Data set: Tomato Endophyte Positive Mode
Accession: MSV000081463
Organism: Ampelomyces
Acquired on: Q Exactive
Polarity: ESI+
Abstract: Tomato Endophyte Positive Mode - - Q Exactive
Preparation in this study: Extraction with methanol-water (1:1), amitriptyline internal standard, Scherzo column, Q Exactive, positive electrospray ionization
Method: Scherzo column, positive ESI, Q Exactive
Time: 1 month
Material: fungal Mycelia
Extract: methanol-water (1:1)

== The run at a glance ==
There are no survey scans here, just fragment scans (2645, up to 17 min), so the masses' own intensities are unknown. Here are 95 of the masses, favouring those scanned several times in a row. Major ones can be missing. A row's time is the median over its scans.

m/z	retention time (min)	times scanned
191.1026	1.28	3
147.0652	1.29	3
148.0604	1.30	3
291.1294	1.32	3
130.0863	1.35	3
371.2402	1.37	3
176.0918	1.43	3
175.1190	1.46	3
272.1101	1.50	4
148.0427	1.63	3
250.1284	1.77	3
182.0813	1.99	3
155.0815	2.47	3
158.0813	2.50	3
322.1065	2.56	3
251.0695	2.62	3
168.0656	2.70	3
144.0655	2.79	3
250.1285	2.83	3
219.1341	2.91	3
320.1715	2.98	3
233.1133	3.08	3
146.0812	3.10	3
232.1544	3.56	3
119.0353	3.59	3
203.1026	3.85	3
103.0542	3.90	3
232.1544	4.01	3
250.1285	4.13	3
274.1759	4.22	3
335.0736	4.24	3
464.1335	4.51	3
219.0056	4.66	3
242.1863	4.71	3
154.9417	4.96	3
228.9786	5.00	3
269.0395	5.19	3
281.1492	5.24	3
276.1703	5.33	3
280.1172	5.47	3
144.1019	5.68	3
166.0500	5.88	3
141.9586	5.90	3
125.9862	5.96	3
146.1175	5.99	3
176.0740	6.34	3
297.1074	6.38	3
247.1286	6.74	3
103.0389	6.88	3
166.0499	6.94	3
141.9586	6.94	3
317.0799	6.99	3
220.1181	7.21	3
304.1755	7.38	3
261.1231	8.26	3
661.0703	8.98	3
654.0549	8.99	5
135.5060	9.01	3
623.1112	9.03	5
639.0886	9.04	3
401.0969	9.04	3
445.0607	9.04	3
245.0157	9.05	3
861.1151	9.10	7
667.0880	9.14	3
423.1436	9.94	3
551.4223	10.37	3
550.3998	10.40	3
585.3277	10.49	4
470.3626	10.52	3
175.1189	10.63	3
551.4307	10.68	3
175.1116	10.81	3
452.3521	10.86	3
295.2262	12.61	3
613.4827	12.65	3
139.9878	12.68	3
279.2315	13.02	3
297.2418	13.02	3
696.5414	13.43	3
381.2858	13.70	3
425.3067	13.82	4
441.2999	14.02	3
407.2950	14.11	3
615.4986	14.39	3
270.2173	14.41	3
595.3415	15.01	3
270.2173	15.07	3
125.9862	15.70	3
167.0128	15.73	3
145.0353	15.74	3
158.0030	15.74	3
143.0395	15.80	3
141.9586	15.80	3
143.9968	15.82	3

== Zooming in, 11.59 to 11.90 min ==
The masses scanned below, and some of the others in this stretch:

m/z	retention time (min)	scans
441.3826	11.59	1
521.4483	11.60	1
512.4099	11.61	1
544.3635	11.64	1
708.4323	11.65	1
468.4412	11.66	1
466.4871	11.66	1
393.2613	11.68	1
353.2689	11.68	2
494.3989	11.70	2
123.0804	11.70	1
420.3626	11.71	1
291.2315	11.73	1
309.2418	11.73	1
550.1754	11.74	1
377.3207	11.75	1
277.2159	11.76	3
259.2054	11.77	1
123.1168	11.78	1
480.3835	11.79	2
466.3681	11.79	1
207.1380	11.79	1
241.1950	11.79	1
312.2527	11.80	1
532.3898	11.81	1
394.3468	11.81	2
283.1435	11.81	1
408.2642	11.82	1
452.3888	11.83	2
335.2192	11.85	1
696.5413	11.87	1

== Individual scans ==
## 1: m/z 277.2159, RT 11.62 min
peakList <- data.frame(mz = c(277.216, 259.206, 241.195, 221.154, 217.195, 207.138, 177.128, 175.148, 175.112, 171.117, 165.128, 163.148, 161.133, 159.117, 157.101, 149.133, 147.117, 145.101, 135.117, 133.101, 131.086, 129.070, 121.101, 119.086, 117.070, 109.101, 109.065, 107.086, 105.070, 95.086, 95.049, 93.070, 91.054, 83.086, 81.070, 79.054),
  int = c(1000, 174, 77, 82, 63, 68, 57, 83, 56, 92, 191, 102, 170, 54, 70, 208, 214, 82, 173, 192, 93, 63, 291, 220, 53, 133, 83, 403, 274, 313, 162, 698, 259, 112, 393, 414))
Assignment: Ion formula C18H29O2+; adduct and structure open. Confidence 1.00.
Peaks: 79.054 = C6H7+ | 81.070 = C6H9+ | 83.086 = C6H11+ | 91.054 = C7H7+ | 93.070 = C7H9+ | 95.049 = C6H7O+ | 95.086 = C7H11+ | 105.070 = C8H9+ | 107.086 = C8H11+ | 109.065 = C7H9O+ | 109.101 = C8H13+ | 117.070 = C9H9+ | 119.086 = C9H11+ | 121.101 = C9H13+ | 129.070 = C10H9+ | 131.086 = C10H11+ | 133.101 = C10H13+ | 135.117 = C10H15+ | 145.101 = C11H13+ | 147.117 = C11H15+ | 149.133 = C11H17+ | 159.117 = C12H15+ | 161.133 = C12H17+ | 163.148 = C12H19+ | 165.128 = C11H17O+ | 175.112 = C12H15O+ | 175.148 = C13H19+ | 177.128 = C12H17O+ | 207.138 = C13H19O2+ (C5H10 lost) | 217.195 = C16H25+ (C2H4O2 lost) | 221.154 = C14H21O2+ (C4H8 lost) | 241.195 = C18H25+ (2 H2O lost) | 259.206 = C18H27O+ (H2O lost) | 277.216 = C18H29O2+ precursor

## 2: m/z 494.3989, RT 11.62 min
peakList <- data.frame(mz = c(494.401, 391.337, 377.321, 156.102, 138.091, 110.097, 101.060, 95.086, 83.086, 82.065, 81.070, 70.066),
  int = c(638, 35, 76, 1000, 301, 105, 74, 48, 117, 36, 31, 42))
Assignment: The ion is best explained as C33H52NO2+.
Peaks: 70.066 = C4H8N+ | 83.086 = C6H11+ | 95.086 = C7H11+ | 101.060 = C5H9O2+ | 110.097 = C7H12N+ | 138.091 = C8H12NO+ | 156.102 = C8H14NO2+ | 377.321 = C28H41+ | 494.401 = C33H52NO2+ precursor

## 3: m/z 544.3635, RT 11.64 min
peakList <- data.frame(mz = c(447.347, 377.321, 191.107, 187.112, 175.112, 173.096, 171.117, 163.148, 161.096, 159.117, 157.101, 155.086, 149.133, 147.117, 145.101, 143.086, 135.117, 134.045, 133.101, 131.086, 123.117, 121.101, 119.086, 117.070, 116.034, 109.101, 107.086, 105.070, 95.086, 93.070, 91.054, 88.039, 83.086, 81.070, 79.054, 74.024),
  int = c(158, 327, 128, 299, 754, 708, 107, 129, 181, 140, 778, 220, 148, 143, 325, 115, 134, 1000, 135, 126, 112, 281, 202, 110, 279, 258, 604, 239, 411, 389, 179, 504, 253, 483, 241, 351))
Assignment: Likely formula C32H49NO6 ([M+H]+, ion C32H50NO6+). Confidence 0.90.
Peaks: 74.024 = C2H4NO2+ | 79.054 = C6H7+ | 81.070 = C6H9+ | 83.086 = C6H11+ | 88.039 = C3H6NO2+ | 91.054 = C7H7+ | 93.070 = C7H9+ | 95.086 = C7H11+ | 105.070 = C8H9+ | 107.086 = C8H11+ | 109.101 = C8H13+ | 116.034 = C4H6NO3+ | 117.070 = C9H9+ | 119.086 = C9H11+ | 121.101 = C9H13+ | 123.117 = C9H15+ | 131.086 = C10H11+ | 133.101 = C10H13+ | 134.045 = C4H8NO4+ | 135.117 = C10H15+ | 143.086 = C11H11+ | 145.101 = C11H13+ | 147.117 = C11H15+ | 149.133 = C11H17+ | 155.086 = C12H11+ | 157.101 = C12H13+ | 159.117 = C12H15+ | 161.096 = C11H13O+ | 163.148 = C12H19+ | 171.117 = C13H15+ | 173.096 = C12H13O+ | 175.112 = C12H15O+ | 187.112 = C13H15O+ | 191.107 = C12H15O2+ | 377.321 = C28H41+ | 447.347 = C28H47O4+ (C4H3NO2 lost)

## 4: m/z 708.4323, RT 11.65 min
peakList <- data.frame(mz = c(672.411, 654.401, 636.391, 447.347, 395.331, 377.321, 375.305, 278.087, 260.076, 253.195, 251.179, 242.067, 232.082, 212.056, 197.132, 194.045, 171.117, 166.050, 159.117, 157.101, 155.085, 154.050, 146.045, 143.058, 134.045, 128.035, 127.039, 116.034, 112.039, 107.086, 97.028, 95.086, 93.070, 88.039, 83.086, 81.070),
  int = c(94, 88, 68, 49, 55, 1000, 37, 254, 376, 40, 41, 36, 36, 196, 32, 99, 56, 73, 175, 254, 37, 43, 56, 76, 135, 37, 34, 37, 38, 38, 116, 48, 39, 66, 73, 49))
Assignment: Formula candidates: C38H62NO11+ 0.80. The first would be C38H61NO11 as [M+H]+. If C38H62NO11+: fragment formulas: 672.411 C38H58NO9+, 654.401 C38H56NO8+, 636.391 C38H54NO7+, 447.347 C28H47O4+, 395.331 C28H43O+, 377.321 C28H41+, 278.087 C10H16NO8+, 260.076 C10H14NO7+, 251.179 C19H23+, 212.056 C9H10NO5+, 194.045 C9H8NO4+, 171.117 C13H15+, 166.050 C8H8NO3+, 159.117 C12H15+, 157.101 C12H13+, 154.050 C7H8NO3+, 146.045 C5H8NO4+, 134.045 C4H8NO4+, 97.028 C5H5O2+, 95.086 C7H11+, 88.039 C3H6NO2+, 83.086 C6H11+, 81.070 C6H9+. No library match.

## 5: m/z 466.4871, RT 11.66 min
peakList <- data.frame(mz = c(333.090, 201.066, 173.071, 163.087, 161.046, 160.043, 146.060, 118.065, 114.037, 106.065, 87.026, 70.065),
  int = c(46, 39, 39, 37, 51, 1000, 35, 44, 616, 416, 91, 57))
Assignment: Small ions: 106.065 C7H8N+, 70.065 C4H8N+. No confident formula. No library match.

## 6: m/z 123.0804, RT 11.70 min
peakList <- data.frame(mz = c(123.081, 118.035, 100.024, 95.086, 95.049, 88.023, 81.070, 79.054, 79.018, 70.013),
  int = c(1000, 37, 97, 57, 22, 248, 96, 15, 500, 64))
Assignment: Likely formula C8H10O ([M+H]+, ion C8H11O+). Confidence 0.99.
Peaks: 79.018 = C5H3O+ (C3H8 lost) | 81.070 = C6H9+ (C2H2O lost) | 95.049 = C6H7O+ (C2H4 lost) | 95.086 = C7H11+ (CO lost) | 123.081 = C8H11O+ precursor
Possible structures for C8H10O [M+H]+ (probability): 4-Ethylphenol, CCc1ccc(O)cc1 (0.13) | 1-Phenylethanol, CC(O)c1ccccc1 (0.05) | 2-Methylbenzyl alcohol, Cc1ccccc1CO (0.04) | 2,6-Xylenol, Cc1cccc(C)c1O (0.03) | not listed (0.75)

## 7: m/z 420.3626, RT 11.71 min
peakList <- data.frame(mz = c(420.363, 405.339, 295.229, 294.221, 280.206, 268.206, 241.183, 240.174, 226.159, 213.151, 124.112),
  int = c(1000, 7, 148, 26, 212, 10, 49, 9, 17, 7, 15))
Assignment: Best ion formula, uncertain: C30H46N+. Confidence 0.73.
Peaks: 124.112 = C8H14N+ | 226.159 = C16H20N+ | 240.174 = C17H22N+ | 241.183 = C17H23N+• | 268.206 = C19H26N+ | 280.206 = C20H26N+ | 294.221 = C21H28N+ | 295.229 = C21H29N+• | 420.363 = C30H46N+ precursor

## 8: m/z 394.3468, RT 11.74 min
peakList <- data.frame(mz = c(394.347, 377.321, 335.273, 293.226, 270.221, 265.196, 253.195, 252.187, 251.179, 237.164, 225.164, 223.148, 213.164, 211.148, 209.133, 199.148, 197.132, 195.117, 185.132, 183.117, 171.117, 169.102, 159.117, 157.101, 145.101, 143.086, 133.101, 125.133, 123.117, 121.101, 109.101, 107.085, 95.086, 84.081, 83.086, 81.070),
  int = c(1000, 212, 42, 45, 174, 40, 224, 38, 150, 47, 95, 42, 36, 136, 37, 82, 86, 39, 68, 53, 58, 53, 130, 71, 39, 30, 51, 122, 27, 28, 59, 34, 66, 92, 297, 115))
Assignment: Ion formula C28H44N+; adduct and structure open. Confidence 0.90. Class: Steroids and steroid derivatives.
Peaks: 81.070 = C6H9+ | 83.086 = C6H11+ | 84.081 = C5H10N+ | 95.086 = C7H11+ | 107.085 = C8H11+ | 109.101 = C8H13+ | 121.101 = C9H13+ | 123.117 = C9H15+ | 125.133 = C9H17+ | 133.101 = C10H13+ | 143.086 = C11H11+ | 145.101 = C11H13+ | 157.101 = C12H13+ | 159.117 = C12H15+ | 169.102 = C13H13+ | 171.117 = C13H15+ | 183.117 = C14H15+ | 185.132 = C14H17+ | 195.117 = C15H15+ | 197.132 = C15H17+ | 199.148 = C15H19+ | 209.133 = C16H17+ | 211.148 = C16H19+ | 213.164 = C16H21+ | 223.148 = C17H19+ | 225.164 = C17H21+ | 237.164 = C18H21+ | 251.179 = C19H23+ | 252.187 = C19H24+• | 253.195 = C19H25+ | 265.196 = C20H25+ | 270.221 = C19H28N+ | 293.226 = C22H29+ | 335.273 = C25H35+ (C3H9N lost) | 377.321 = C28H41+ (NH3 lost) | 394.347 = C28H44N+ precursor

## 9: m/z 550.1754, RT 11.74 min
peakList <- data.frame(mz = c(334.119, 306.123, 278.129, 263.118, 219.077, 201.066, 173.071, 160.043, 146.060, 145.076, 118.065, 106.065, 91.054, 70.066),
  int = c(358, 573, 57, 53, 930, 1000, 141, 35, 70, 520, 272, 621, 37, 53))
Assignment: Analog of Apalcillin (CC1(C)SC2C(NC(=O)C(NC(=O)c3c[nH]c4cccnc4c3=O)c3ccccc3)C(=O)N2C1C(=O)O); mass difference +28.0313, +C2H4. Ion C27H28N5O6S+, neutral C27H27N5O6S. The link is tentative.
Peaks: 106.065 = C7H8N+ | 145.076 = C9H9N2+ | 173.071 = C10H9N2O+ | 219.077 = C11H11N2O3+

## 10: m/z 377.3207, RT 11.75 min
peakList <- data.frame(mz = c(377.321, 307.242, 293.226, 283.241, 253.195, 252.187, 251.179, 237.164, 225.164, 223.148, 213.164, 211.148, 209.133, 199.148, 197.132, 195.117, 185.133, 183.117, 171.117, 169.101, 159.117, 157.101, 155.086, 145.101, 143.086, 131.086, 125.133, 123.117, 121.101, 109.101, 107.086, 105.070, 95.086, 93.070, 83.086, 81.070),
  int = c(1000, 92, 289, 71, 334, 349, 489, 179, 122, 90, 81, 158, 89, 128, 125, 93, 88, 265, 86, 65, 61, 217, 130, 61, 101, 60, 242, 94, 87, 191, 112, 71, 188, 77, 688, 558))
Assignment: Ion formula C28H41+; adduct and structure open. Confidence 0.94.
Peaks: 81.070 = C6H9+ | 83.086 = C6H11+ | 93.070 = C7H9+ | 95.086 = C7H11+ | 105.070 = C8H9+ | 107.086 = C8H11+ | 109.101 = C8H13+ | 121.101 = C9H13+ | 123.117 = C9H15+ | 125.133 = C9H17+ | 131.086 = C10H11+ | 143.086 = C11H11+ | 145.101 = C11H13+ | 155.086 = C12H11+ | 157.101 = C12H13+ | 159.117 = C12H15+ | 169.101 = C13H13+ | 171.117 = C13H15+ | 183.117 = C14H15+ | 185.133 = C14H17+ | 195.117 = C15H15+ | 197.132 = C15H17+ | 199.148 = C15H19+ | 209.133 = C16H17+ | 211.148 = C16H19+ | 213.164 = C16H21+ | 223.148 = C17H19+ | 225.164 = C17H21+ | 237.164 = C18H21+ | 251.179 = C19H23+ | 252.187 = C19H24+• | 253.195 = C19H25+ | 283.241 = C21H31+ (C7H10 lost) | 293.226 = C22H29+ (C6H12 lost) | 307.242 = C23H31+ (C5H10 lost) | 377.321 = C28H41+ precursor
Possible structures (probability): CC(C)C(C)C=CC(C)C1CCC2C3=CC=C4C=CCCC4(C)C3=CCC21C as [M+H]+ (0.10) | 1alpha-hydroxyvitamin D2, C=C1C(=CC=C2CCCC3(C)C2CCC3C(C)C=CC(C)C(C)C)CC(O)CC1O as [M+H-2H2O]+ (0.03) | not listed (0.87)

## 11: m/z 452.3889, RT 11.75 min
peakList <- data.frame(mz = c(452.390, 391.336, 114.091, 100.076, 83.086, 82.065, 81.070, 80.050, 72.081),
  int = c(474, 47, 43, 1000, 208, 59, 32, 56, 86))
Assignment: Best ion formula, uncertain: C31H50NO+. Confidence 0.53.
Peaks: 72.081 = C4H10N+ | 80.050 = C5H6N+ | 82.065 = C5H8N+ | 83.086 = C6H11+ | 100.076 = C5H10NO+ | 114.091 = C6H12NO+ | 391.336 = C29H43+ (C2H7NO lost) | 452.390 = C31H50NO+ precursor

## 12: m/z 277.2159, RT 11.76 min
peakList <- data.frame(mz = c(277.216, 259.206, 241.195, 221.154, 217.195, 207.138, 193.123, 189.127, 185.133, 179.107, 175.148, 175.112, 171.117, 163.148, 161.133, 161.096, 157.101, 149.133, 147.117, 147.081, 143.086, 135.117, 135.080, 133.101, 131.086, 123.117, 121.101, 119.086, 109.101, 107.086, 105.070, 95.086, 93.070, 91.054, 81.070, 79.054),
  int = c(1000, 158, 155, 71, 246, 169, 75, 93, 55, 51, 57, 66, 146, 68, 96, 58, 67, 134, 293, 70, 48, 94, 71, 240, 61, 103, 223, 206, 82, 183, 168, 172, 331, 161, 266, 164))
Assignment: Ion formula C18H29O2+; adduct and structure open. Confidence 1.00.
Peaks: 79.054 = C6H7+ | 81.070 = C6H9+ | 91.054 = C7H7+ | 93.070 = C7H9+ | 95.086 = C7H11+ | 105.070 = C8H9+ | 107.086 = C8H11+ | 109.101 = C8H13+ | 119.086 = C9H11+ | 121.101 = C9H13+ | 123.117 = C9H15+ | 131.086 = C10H11+ | 133.101 = C10H13+ | 135.080 = C9H11O+ | 135.117 = C10H15+ | 143.086 = C11H11+ | 147.081 = C10H11O+ | 147.117 = C11H15+ | 149.133 = C11H17+ | 161.096 = C11H13O+ | 161.133 = C12H17+ | 163.148 = C12H19+ | 175.112 = C12H15O+ | 175.148 = C13H19+ | 179.107 = C11H15O2+ (C7H14 lost) | 189.127 = C13H17O+ (C5H12O lost) | 193.123 = C12H17O2+ (C6H12 lost) | 207.138 = C13H19O2+ (C5H10 lost) | 217.195 = C16H25+ (C2H4O2 lost) | 221.154 = C14H21O2+ (C4H8 lost) | 241.195 = C18H25+ (2 H2O lost) | 259.206 = C18H27O+ (H2O lost) | 277.216 = C18H29O2+ precursor

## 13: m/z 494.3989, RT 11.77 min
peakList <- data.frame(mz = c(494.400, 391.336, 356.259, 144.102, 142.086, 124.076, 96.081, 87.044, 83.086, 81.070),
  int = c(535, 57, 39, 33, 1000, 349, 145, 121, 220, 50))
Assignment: Precursor ion composition C33H52NO2+; no structure assigned.
Peaks: 81.070 = C6H9+ | 83.086 = C6H11+ | 87.044 = C4H7O2+ | 96.081 = C6H10N+ | 124.076 = C7H10NO+ | 142.086 = C7H12NO2+ | 391.336 = C29H43+ | 494.400 = C33H52NO2+ precursor

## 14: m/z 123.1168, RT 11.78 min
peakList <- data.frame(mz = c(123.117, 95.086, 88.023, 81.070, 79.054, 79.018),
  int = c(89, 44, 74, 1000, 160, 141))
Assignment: Ion formula C9H15+; adduct and structure open. Confidence 1.00.
Peaks: 79.054 = C6H7+ (C3H8 lost) | 81.070 = C6H9+ (C3H6 lost) | 95.086 = C7H11+ (C2H4 lost) | 123.117 = C9H15+ precursor

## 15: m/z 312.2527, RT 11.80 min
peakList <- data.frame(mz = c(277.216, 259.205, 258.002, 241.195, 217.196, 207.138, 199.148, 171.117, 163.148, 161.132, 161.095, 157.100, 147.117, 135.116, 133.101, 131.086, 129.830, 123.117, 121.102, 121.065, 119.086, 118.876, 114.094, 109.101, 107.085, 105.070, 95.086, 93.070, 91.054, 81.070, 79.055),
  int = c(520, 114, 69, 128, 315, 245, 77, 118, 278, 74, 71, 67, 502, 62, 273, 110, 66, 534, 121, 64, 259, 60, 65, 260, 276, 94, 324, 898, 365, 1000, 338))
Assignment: Ion formula C18H34NO3+; adduct and structure open. Confidence 1.00.
Peaks: 79.055 = C6H7+ | 81.070 = C6H9+ | 91.054 = C7H7+ | 93.070 = C7H9+ | 95.086 = C7H11+ | 105.070 = C8H9+ | 107.085 = C8H11+ | 109.101 = C8H13+ | 119.086 = C9H11+ | 121.065 = C8H9O+ | 121.102 = C9H13+ | 123.117 = C9H15+ | 131.086 = C10H11+ | 133.101 = C10H13+ | 135.116 = C10H15+ | 147.117 = C11H15+ | 161.095 = C11H13O+ | 161.132 = C12H17+ | 163.148 = C12H19+ | 171.117 = C13H15+ | 199.148 = C15H19+ | 217.196 = C16H25+ | 241.195 = C18H25+ | 259.205 = C18H27O+ (2 H2O + NH3 lost) | 277.216 = C18H29O2+ (H2O + NH3 lost)

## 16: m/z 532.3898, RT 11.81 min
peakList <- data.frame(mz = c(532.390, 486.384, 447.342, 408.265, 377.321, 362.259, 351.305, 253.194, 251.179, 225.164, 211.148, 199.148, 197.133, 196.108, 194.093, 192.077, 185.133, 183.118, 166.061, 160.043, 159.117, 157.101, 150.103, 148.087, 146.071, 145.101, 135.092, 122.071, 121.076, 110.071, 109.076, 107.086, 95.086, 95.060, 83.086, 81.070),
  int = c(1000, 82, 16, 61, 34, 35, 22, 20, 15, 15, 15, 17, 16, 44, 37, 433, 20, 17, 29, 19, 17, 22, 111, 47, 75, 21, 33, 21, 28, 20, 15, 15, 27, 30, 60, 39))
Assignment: Losses from the precursor: CH2O2 to 486.384. Small ions: 157.101 C12H13+, 150.103 C8H12N3+, 148.087 C8H10N3+, 146.071 C8H8N3+, 135.092 C8H11N2+, 121.076 C7H9N2+, 95.086 C7H11+, 95.060 C5H7N2+, 83.086 C6H11+, 81.070 C6H9+. Formula candidates: C34H50N3O2+ 0.29. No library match.

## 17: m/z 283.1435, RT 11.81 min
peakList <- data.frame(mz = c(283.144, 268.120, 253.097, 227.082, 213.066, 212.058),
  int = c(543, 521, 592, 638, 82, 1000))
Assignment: Best ion formula, uncertain: C17H19N2O2+. Confidence 0.60.
Peaks: 212.058 = C12H8N2O2+• | 213.066 = C12H9N2O2+ (C5H10 lost) | 227.082 = C13H11N2O2+ (C4H8 lost) | 253.097 = C15H13N2O2+ (C2H6 lost) | 268.120 = C16H16N2O2+• | 283.144 = C17H19N2O2+ precursor

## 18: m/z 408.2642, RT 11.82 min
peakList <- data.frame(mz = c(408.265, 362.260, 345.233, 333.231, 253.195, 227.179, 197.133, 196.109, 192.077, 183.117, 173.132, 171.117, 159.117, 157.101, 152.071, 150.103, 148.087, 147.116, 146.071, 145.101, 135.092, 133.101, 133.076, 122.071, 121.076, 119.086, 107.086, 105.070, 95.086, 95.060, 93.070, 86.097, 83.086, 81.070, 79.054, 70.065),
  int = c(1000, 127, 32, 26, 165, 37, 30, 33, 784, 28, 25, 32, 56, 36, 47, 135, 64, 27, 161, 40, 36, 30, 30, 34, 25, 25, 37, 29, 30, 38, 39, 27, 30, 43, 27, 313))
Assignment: Best ion formula, uncertain: C25H34N3O2+. Confidence 0.55.
Peaks: 70.065 = C4H8N+ | 81.070 = C6H9+ | 93.070 = C7H9+ | 95.060 = C5H7N2+ | 107.086 = C8H11+ | 122.071 = C6H8N3+ | 135.092 = C8H11N2+ | 145.101 = C11H13+ | 146.071 = C8H8N3+ | 148.087 = C8H10N3+ | 150.103 = C8H12N3+ | 152.071 = C8H10NO2+ | 157.101 = C12H13+ | 159.117 = C12H15+ | 171.117 = C13H15+ | 192.077 = C9H10N3O2+ | 196.109 = C9H14N3O2+ | 227.179 = C17H23+ | 253.195 = C19H25+ | 345.233 = C24H29N2+ (CH5NO2 lost) | 362.260 = C24H32N3+ (CH2O2 lost) | 408.265 = C25H34N3O2+ precursor

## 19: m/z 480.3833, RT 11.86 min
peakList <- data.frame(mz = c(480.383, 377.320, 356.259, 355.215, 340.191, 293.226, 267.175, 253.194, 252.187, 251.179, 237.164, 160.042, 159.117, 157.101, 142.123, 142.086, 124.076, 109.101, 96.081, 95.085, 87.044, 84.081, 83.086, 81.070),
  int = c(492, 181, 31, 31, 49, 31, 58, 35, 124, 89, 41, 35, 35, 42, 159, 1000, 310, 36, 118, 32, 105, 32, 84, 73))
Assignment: Formula candidates: C32H50NO2+ 0.87. If C32H50NO2+: fragments: 377.320 C28H41+, 267.175 C19H23O+, 251.179 C19H23+, 237.164 C18H21+, 157.101 C12H13+, 142.123 C8H16NO+, 142.086 C7H12NO2+, 124.076 C7H10NO+, 96.081 C6H10N+, 87.044 C4H7O2+, 83.086 C6H11+, 81.070 C6H9+. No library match.

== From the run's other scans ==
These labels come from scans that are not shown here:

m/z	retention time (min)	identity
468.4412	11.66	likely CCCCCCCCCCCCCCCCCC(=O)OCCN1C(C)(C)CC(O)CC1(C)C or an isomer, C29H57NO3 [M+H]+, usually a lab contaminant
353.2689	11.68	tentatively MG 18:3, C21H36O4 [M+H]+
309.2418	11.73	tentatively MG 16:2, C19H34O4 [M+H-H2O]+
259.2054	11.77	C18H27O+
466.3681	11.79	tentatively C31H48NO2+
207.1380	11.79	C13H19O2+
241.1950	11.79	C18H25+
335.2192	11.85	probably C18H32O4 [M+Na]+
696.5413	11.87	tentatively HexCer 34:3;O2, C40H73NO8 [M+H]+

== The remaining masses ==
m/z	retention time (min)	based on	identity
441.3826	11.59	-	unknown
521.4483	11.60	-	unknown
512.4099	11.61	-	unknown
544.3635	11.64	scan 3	probably C32H49NO6 [M+H]+
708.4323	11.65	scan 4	unknown
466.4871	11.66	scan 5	unknown
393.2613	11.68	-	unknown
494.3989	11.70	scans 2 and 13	C33H52NO2+
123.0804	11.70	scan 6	probably C8H10O [M+H]+
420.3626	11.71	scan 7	tentatively C30H46N+
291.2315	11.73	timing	probably [M+H-2H2O]+ of the molecule that gives 309.2418 (tentatively MG 16:2)
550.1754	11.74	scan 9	C27H28N5O6S+
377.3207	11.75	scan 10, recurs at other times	C28H41+ (perhaps background, or a peak's tail)
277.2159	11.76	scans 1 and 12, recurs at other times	C18H29O2+ (perhaps background, or a peak's tail)
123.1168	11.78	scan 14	C9H15+
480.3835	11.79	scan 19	unknown
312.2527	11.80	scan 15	C18H34NO3+
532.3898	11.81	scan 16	unknown
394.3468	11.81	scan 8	C28H44N+
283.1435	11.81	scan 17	tentatively C17H19N2O2+
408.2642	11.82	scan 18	tentatively C25H34N3O2+
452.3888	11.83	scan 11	tentatively C31H50NO+

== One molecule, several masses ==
- At 11.73 min, 2 masses probably come from one molecule, tentatively MG 16:2 (C19H34O4): 309.2418 [M+H-H2O]+ and 291.2315 [M+H-2H2O]+.